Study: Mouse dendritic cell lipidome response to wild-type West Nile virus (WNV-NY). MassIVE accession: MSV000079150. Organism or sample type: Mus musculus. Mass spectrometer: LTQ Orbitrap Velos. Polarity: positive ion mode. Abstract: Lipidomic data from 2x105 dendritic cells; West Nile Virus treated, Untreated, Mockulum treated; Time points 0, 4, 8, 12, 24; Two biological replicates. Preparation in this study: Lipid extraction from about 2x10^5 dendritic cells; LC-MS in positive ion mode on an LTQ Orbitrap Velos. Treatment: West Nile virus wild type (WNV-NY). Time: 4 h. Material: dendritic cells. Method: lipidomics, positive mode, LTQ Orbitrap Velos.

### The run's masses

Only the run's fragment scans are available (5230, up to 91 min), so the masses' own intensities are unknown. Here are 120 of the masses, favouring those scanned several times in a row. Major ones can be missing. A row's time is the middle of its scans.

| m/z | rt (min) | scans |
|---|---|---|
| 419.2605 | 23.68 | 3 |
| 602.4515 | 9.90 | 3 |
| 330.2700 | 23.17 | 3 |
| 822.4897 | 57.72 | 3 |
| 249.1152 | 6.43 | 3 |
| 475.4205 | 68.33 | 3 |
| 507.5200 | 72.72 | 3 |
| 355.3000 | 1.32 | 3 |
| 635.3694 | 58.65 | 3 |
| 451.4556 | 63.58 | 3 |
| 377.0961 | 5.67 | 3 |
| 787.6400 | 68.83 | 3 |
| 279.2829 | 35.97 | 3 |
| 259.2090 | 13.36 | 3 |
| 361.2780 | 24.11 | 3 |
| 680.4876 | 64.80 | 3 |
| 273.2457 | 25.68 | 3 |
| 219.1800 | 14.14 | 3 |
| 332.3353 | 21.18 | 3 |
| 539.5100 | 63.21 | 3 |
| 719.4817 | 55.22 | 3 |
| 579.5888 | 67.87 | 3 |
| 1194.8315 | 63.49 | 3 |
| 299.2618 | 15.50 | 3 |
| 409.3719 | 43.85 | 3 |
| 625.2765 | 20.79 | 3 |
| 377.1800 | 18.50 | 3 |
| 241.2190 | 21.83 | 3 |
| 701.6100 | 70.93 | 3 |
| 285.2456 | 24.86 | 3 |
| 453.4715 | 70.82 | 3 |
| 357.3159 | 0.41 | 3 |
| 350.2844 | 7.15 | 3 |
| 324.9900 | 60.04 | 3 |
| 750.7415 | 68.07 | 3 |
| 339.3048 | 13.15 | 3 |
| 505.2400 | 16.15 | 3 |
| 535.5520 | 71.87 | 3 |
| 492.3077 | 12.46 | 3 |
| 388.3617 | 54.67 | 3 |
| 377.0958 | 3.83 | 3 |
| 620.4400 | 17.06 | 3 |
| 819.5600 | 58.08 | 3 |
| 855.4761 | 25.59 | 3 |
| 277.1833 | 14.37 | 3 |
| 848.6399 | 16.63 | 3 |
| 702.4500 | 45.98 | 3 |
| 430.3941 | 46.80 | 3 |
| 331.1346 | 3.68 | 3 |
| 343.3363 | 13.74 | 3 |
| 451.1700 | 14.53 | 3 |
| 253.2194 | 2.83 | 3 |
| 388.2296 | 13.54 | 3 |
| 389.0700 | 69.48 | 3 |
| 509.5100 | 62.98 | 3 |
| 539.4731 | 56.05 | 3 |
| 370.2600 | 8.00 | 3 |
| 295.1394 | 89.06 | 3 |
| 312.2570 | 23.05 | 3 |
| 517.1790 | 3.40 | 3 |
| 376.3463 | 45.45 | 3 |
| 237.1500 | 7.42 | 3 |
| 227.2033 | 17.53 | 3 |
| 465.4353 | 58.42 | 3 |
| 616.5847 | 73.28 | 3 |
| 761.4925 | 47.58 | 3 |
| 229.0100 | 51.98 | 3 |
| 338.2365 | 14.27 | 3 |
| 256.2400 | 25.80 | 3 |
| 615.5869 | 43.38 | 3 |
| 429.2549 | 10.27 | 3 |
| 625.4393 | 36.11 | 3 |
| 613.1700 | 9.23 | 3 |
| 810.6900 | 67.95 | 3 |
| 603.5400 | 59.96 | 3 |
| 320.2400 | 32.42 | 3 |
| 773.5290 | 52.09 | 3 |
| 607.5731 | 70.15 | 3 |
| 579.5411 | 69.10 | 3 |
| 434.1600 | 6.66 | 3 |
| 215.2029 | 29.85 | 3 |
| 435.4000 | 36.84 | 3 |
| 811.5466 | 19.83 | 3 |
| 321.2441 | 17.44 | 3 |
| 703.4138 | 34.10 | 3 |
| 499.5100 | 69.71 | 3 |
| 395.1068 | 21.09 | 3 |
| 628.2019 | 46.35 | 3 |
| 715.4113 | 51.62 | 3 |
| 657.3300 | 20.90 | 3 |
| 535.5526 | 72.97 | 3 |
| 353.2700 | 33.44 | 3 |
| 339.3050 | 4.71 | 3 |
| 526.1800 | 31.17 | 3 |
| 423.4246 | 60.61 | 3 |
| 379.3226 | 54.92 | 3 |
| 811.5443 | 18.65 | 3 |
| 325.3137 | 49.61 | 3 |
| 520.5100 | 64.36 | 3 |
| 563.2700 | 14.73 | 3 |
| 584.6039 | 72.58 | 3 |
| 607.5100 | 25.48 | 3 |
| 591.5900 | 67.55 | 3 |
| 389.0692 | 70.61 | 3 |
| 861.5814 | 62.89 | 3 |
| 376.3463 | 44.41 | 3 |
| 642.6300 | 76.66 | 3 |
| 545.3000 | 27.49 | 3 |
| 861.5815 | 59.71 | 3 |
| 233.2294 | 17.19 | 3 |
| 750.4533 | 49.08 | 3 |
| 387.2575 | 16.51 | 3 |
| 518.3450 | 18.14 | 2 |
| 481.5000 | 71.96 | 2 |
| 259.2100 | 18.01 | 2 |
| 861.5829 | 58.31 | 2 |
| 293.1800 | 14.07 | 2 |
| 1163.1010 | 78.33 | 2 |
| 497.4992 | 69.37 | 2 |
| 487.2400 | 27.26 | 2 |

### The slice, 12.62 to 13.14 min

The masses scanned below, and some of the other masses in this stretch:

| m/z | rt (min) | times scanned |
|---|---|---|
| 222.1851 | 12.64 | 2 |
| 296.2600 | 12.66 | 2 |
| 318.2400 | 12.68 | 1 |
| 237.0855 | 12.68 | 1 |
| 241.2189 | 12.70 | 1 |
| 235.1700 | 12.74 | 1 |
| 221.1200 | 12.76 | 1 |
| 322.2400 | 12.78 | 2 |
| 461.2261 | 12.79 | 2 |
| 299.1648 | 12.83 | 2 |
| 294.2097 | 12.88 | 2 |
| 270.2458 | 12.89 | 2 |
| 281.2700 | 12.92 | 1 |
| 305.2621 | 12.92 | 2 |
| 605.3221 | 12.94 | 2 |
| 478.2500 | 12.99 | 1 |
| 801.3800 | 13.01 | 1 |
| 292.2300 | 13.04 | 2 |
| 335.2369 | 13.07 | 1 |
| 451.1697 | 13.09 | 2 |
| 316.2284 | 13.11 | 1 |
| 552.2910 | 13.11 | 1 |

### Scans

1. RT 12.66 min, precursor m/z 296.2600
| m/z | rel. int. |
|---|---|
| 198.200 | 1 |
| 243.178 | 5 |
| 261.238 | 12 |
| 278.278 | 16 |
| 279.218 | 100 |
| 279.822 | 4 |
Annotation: Ion formula probably C18H34NO2+.

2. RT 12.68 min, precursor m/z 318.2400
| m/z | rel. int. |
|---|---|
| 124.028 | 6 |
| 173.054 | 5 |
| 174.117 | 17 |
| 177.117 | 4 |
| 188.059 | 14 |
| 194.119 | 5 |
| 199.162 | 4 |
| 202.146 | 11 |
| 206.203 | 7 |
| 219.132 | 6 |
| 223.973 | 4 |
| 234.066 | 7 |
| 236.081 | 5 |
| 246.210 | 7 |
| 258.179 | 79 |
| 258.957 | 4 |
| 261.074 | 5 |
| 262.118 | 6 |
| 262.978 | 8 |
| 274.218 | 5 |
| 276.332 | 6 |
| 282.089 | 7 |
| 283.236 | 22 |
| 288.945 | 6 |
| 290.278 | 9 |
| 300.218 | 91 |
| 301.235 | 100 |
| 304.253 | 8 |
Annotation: Ion formula probably C18H33NNaO2+. Another ion of the same compound would help confirm this.

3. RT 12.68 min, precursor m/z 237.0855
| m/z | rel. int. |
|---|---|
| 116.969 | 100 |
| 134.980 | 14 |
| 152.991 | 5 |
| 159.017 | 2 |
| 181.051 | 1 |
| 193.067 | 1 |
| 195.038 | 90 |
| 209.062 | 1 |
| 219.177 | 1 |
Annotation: Likely calcium adduct ion: CaC8H21O3S+.

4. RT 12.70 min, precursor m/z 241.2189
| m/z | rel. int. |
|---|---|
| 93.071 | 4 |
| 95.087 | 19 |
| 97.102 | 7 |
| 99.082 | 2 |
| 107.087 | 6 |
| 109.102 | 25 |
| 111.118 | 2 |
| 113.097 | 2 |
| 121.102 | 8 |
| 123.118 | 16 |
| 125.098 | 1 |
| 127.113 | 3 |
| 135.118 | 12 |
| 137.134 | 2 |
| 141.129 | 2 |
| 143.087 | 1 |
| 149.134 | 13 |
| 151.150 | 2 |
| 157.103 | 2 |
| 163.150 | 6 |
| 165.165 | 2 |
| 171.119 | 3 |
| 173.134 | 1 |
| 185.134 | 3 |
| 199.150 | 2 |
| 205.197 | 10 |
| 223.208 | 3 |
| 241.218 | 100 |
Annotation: Ion C15H29O2+, likely [M+H]+ of C15H28O2; structure open.
Peak formulas, by exact mass: 241.218 C15H29O2+ (precursor); 223.208 C15H27O+ loss of H2O; 205.197 C15H25+ loss of 2 H2O; 165.165 C12H21+ loss of C3H8O2; 163.150 C12H19+; 151.150 C11H19+ loss of C4H10O2; 141.129 C9H17O+ loss of C6H12O; 137.134 C10H17+ loss of C5H12O2; 127.113 C8H15O+ loss of C7H14O; 123.118 C9H15+ loss of C6H14O2; 121.102 C9H13+; 113.097 C7H13O+ loss of C8H16O; 111.118 C8H15+ loss of C7H14O2; 109.102 C8H13+ loss of C7H16O2; 107.087 C8H11+; 99.082 C6H11O+ loss of C9H18O; 97.102 C7H13+ loss of C8H16O2; 95.087 C7H11+ loss of C8H18O2; 93.071 C7H9+

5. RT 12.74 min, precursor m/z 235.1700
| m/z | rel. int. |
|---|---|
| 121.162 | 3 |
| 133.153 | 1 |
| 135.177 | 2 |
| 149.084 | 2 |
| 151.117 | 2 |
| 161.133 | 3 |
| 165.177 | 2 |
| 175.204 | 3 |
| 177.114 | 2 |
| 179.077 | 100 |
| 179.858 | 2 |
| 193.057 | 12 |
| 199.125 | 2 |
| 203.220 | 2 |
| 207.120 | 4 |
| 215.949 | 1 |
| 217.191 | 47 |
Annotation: Ion formula probably C13H24NaO2+. Another ion of the same compound would help confirm this. Much of the strong signal is not assigned to this ion.

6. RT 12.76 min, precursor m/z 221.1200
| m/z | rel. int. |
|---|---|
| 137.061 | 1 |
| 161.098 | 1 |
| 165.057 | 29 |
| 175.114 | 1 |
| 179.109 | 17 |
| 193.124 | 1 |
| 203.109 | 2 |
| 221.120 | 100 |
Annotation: Ion C13H17O3+, likely [M+H]+ of C13H16O3; structure open.
Peak formulas, by exact mass: 221.120 C13H17O3+ (precursor); 203.109 C13H15O2+ loss of H2O; 193.124 C12H17O2+ loss of CO; 179.109 C11H15O2+ loss of C2H2O; 165.057 C9H9O3+ loss of C4H8

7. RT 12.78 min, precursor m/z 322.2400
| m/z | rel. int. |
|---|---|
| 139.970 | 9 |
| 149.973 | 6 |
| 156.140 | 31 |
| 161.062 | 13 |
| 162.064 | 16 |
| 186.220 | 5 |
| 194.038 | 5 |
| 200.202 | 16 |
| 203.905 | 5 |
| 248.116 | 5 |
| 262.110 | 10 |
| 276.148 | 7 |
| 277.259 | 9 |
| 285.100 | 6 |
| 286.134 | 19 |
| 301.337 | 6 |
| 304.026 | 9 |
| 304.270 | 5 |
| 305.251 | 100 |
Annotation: Ion formula probably C19H32NO3+. This scan alone may not settle the call.

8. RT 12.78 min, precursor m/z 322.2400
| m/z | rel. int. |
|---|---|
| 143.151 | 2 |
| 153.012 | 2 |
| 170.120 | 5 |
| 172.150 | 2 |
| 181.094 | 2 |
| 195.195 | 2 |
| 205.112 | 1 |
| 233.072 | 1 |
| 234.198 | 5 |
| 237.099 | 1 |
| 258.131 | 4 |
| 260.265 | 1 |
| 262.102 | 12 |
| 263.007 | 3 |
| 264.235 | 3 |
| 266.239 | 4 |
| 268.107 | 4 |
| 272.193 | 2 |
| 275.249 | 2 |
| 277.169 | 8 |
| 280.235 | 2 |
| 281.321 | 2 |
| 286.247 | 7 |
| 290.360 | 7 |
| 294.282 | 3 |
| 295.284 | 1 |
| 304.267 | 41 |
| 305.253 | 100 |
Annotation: Ion formula probably C19H32NO3+. This scan alone may not settle the call. Much of the strong signal is not assigned to this ion.

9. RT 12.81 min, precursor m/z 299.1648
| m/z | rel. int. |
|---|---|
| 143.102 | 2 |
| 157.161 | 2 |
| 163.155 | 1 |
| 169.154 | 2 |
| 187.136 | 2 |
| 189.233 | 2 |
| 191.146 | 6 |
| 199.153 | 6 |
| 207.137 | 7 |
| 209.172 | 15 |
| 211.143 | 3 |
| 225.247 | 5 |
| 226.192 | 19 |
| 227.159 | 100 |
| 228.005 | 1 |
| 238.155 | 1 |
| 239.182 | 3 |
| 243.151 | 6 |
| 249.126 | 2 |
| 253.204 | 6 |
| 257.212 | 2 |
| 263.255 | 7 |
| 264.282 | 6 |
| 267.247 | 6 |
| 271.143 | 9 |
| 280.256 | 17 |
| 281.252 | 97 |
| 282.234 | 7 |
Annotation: Ion formula probably C17H24NaO3+. Another ion of the same compound would help confirm this. Much of the strong signal is not assigned to this ion.

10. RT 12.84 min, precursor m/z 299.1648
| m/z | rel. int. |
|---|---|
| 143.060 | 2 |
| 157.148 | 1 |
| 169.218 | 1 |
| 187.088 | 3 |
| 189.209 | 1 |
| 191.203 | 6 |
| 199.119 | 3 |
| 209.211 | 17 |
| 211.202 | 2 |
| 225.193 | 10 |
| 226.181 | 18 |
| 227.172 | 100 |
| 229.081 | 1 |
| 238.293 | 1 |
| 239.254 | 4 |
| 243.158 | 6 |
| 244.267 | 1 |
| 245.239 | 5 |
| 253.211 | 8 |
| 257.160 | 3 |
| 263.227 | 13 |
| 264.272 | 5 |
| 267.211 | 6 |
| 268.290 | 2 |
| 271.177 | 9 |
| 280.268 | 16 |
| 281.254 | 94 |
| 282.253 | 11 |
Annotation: Ion formula probably C17H24NaO3+. Another ion of the same compound would help confirm this. Much of the strong signal is not assigned to this ion.

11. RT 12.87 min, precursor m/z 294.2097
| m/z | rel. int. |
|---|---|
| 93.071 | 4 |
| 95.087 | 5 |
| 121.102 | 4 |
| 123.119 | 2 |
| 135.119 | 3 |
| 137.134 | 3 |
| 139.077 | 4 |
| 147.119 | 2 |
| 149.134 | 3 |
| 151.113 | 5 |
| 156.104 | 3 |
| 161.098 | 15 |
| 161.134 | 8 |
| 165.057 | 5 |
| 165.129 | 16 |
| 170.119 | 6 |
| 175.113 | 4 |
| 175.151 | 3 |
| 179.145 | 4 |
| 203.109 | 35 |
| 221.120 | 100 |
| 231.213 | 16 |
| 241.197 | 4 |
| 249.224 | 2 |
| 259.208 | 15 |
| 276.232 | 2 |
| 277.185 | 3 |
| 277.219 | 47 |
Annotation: Ion formula probably C17H28NO3+. This scan alone may not settle the call.
Peak formulas, by exact mass: 221.120 C13H17O3+ loss of C4H11N; 175.113 C12H15O+ loss of C5H13NO2; 170.119 C9H16NO2+ loss of C8H12O; 165.129 C11H17O+ loss of C6H11NO2; 165.057 C9H9O3+ loss of C8H19N; 161.134 C12H17+ loss of C5H11NO3; 161.098 C11H13O+ loss of C6H15NO2; 151.113 C10H15O+ loss of C7H13NO2; 95.087 C7H11+ loss of C10H17NO3

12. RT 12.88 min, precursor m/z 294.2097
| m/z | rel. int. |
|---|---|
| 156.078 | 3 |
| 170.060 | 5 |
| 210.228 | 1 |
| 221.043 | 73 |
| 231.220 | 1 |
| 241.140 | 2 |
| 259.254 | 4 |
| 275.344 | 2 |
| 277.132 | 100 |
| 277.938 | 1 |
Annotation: Ion formula probably C17H28NO3+. This scan alone may not settle the call. Much of the strong signal is not assigned to this ion.

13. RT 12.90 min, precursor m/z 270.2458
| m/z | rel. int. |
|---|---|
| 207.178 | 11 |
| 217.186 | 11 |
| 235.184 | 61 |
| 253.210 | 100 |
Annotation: Ion formula probably C16H32NO2+. Much of the strong signal is not assigned to this ion.

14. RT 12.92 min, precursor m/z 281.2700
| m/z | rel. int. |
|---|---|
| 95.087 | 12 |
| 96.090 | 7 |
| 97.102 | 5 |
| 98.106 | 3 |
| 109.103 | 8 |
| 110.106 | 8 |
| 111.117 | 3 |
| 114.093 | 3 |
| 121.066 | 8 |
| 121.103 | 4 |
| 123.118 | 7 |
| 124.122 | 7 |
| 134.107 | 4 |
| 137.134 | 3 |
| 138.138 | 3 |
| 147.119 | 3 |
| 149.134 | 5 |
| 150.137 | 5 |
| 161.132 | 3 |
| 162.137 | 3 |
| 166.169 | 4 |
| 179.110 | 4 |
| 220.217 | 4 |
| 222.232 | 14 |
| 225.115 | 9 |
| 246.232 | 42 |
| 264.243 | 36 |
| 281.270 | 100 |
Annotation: Ion formula C18H34NO+; adduct and structure open. What was isolated is the M+1 isotope of that ion.

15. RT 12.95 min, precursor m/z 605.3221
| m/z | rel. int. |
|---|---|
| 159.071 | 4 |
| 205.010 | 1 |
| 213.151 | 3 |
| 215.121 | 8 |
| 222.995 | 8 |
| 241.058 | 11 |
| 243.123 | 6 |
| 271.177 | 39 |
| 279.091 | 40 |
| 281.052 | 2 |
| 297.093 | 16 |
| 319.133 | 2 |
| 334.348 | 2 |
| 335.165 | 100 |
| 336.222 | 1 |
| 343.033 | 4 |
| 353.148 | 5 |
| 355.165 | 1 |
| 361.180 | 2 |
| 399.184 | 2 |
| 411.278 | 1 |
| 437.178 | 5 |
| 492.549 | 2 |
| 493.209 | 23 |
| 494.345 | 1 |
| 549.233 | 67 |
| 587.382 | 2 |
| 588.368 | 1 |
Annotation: Ion formula C33H51O6P2+; adduct and structure open. This scan alone may not settle the call.

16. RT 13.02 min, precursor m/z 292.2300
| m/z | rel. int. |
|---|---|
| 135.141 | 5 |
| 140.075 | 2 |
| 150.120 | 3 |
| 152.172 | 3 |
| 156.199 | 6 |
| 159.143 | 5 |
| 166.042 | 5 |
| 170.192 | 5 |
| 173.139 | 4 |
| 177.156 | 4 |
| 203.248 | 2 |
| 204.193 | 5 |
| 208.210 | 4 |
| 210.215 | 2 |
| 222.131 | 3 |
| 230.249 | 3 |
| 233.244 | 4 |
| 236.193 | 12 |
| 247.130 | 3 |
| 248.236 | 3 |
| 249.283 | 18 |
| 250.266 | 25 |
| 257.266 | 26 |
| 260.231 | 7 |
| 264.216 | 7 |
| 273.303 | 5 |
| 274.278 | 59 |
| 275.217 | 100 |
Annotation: Ion formula probably C16H31NNaO2+. Another ion of the same compound would help confirm this. Much of the strong signal is not assigned to this ion.

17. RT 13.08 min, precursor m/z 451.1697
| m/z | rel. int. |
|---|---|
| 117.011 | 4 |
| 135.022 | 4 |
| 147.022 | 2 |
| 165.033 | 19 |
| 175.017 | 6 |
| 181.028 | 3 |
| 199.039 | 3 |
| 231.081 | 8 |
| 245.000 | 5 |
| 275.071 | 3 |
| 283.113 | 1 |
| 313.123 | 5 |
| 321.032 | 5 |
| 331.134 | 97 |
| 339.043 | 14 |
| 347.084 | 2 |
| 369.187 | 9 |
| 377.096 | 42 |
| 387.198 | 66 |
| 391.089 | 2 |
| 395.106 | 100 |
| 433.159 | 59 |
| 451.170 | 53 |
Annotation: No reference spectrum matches. Formula: undetermined. Precursor loses H2O to 433.159, C4H8 to 395.106.

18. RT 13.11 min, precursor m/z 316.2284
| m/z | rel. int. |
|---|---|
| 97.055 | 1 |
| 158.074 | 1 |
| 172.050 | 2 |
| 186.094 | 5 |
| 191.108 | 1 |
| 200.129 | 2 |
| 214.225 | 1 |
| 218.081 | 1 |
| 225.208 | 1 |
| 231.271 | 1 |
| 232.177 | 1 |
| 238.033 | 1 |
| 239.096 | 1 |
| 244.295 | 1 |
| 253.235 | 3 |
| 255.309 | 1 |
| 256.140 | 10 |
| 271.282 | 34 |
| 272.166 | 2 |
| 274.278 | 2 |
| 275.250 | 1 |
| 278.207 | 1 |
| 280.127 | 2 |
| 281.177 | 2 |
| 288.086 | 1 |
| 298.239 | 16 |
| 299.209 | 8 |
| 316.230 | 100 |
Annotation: Ion formula probably C18H31NNaO2+. Another ion of the same compound would help confirm this.

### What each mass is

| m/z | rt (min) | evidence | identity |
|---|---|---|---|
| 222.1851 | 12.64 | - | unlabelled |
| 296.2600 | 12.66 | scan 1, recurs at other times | tentatively C18H34NO2+ (perhaps background, or a peak's tail) |
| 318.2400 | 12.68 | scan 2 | tentatively C18H33NNaO2+ |
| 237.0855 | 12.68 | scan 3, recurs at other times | probably a calcium adduct ion (perhaps background, or a peak's tail) |
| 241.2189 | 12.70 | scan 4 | probably C15H28O2 [M+H]+ |
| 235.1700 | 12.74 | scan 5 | tentatively C13H24NaO2+ (the spectrum may be mixed) |
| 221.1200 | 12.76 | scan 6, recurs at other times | probably C13H16O3 [M+H]+ (perhaps background, or a peak's tail) |
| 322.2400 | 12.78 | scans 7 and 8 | tentatively C19H32NO3+ |
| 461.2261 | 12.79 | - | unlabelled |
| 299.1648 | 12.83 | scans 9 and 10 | tentatively C17H24NaO3+ (the spectrum may be mixed) |
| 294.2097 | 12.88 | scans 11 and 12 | tentatively C17H28NO3+ |
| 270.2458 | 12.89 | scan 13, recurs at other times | tentatively C16H32NO2+ (the spectrum may be mixed) (perhaps background, or a peak's tail) |
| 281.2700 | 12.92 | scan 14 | perhaps an isotope peak of C18H34NO+ |
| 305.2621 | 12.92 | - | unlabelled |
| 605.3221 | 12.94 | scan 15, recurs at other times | probably C33H51O6P2+ (perhaps background, or a peak's tail) |
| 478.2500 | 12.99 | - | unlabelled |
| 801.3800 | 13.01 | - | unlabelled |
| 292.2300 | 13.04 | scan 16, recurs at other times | tentatively C16H31NNaO2+ (the spectrum may be mixed) (perhaps background, or a peak's tail) |
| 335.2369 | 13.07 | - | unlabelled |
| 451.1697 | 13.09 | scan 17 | unlabelled |
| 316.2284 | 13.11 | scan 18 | tentatively C18H31NNaO2+ |
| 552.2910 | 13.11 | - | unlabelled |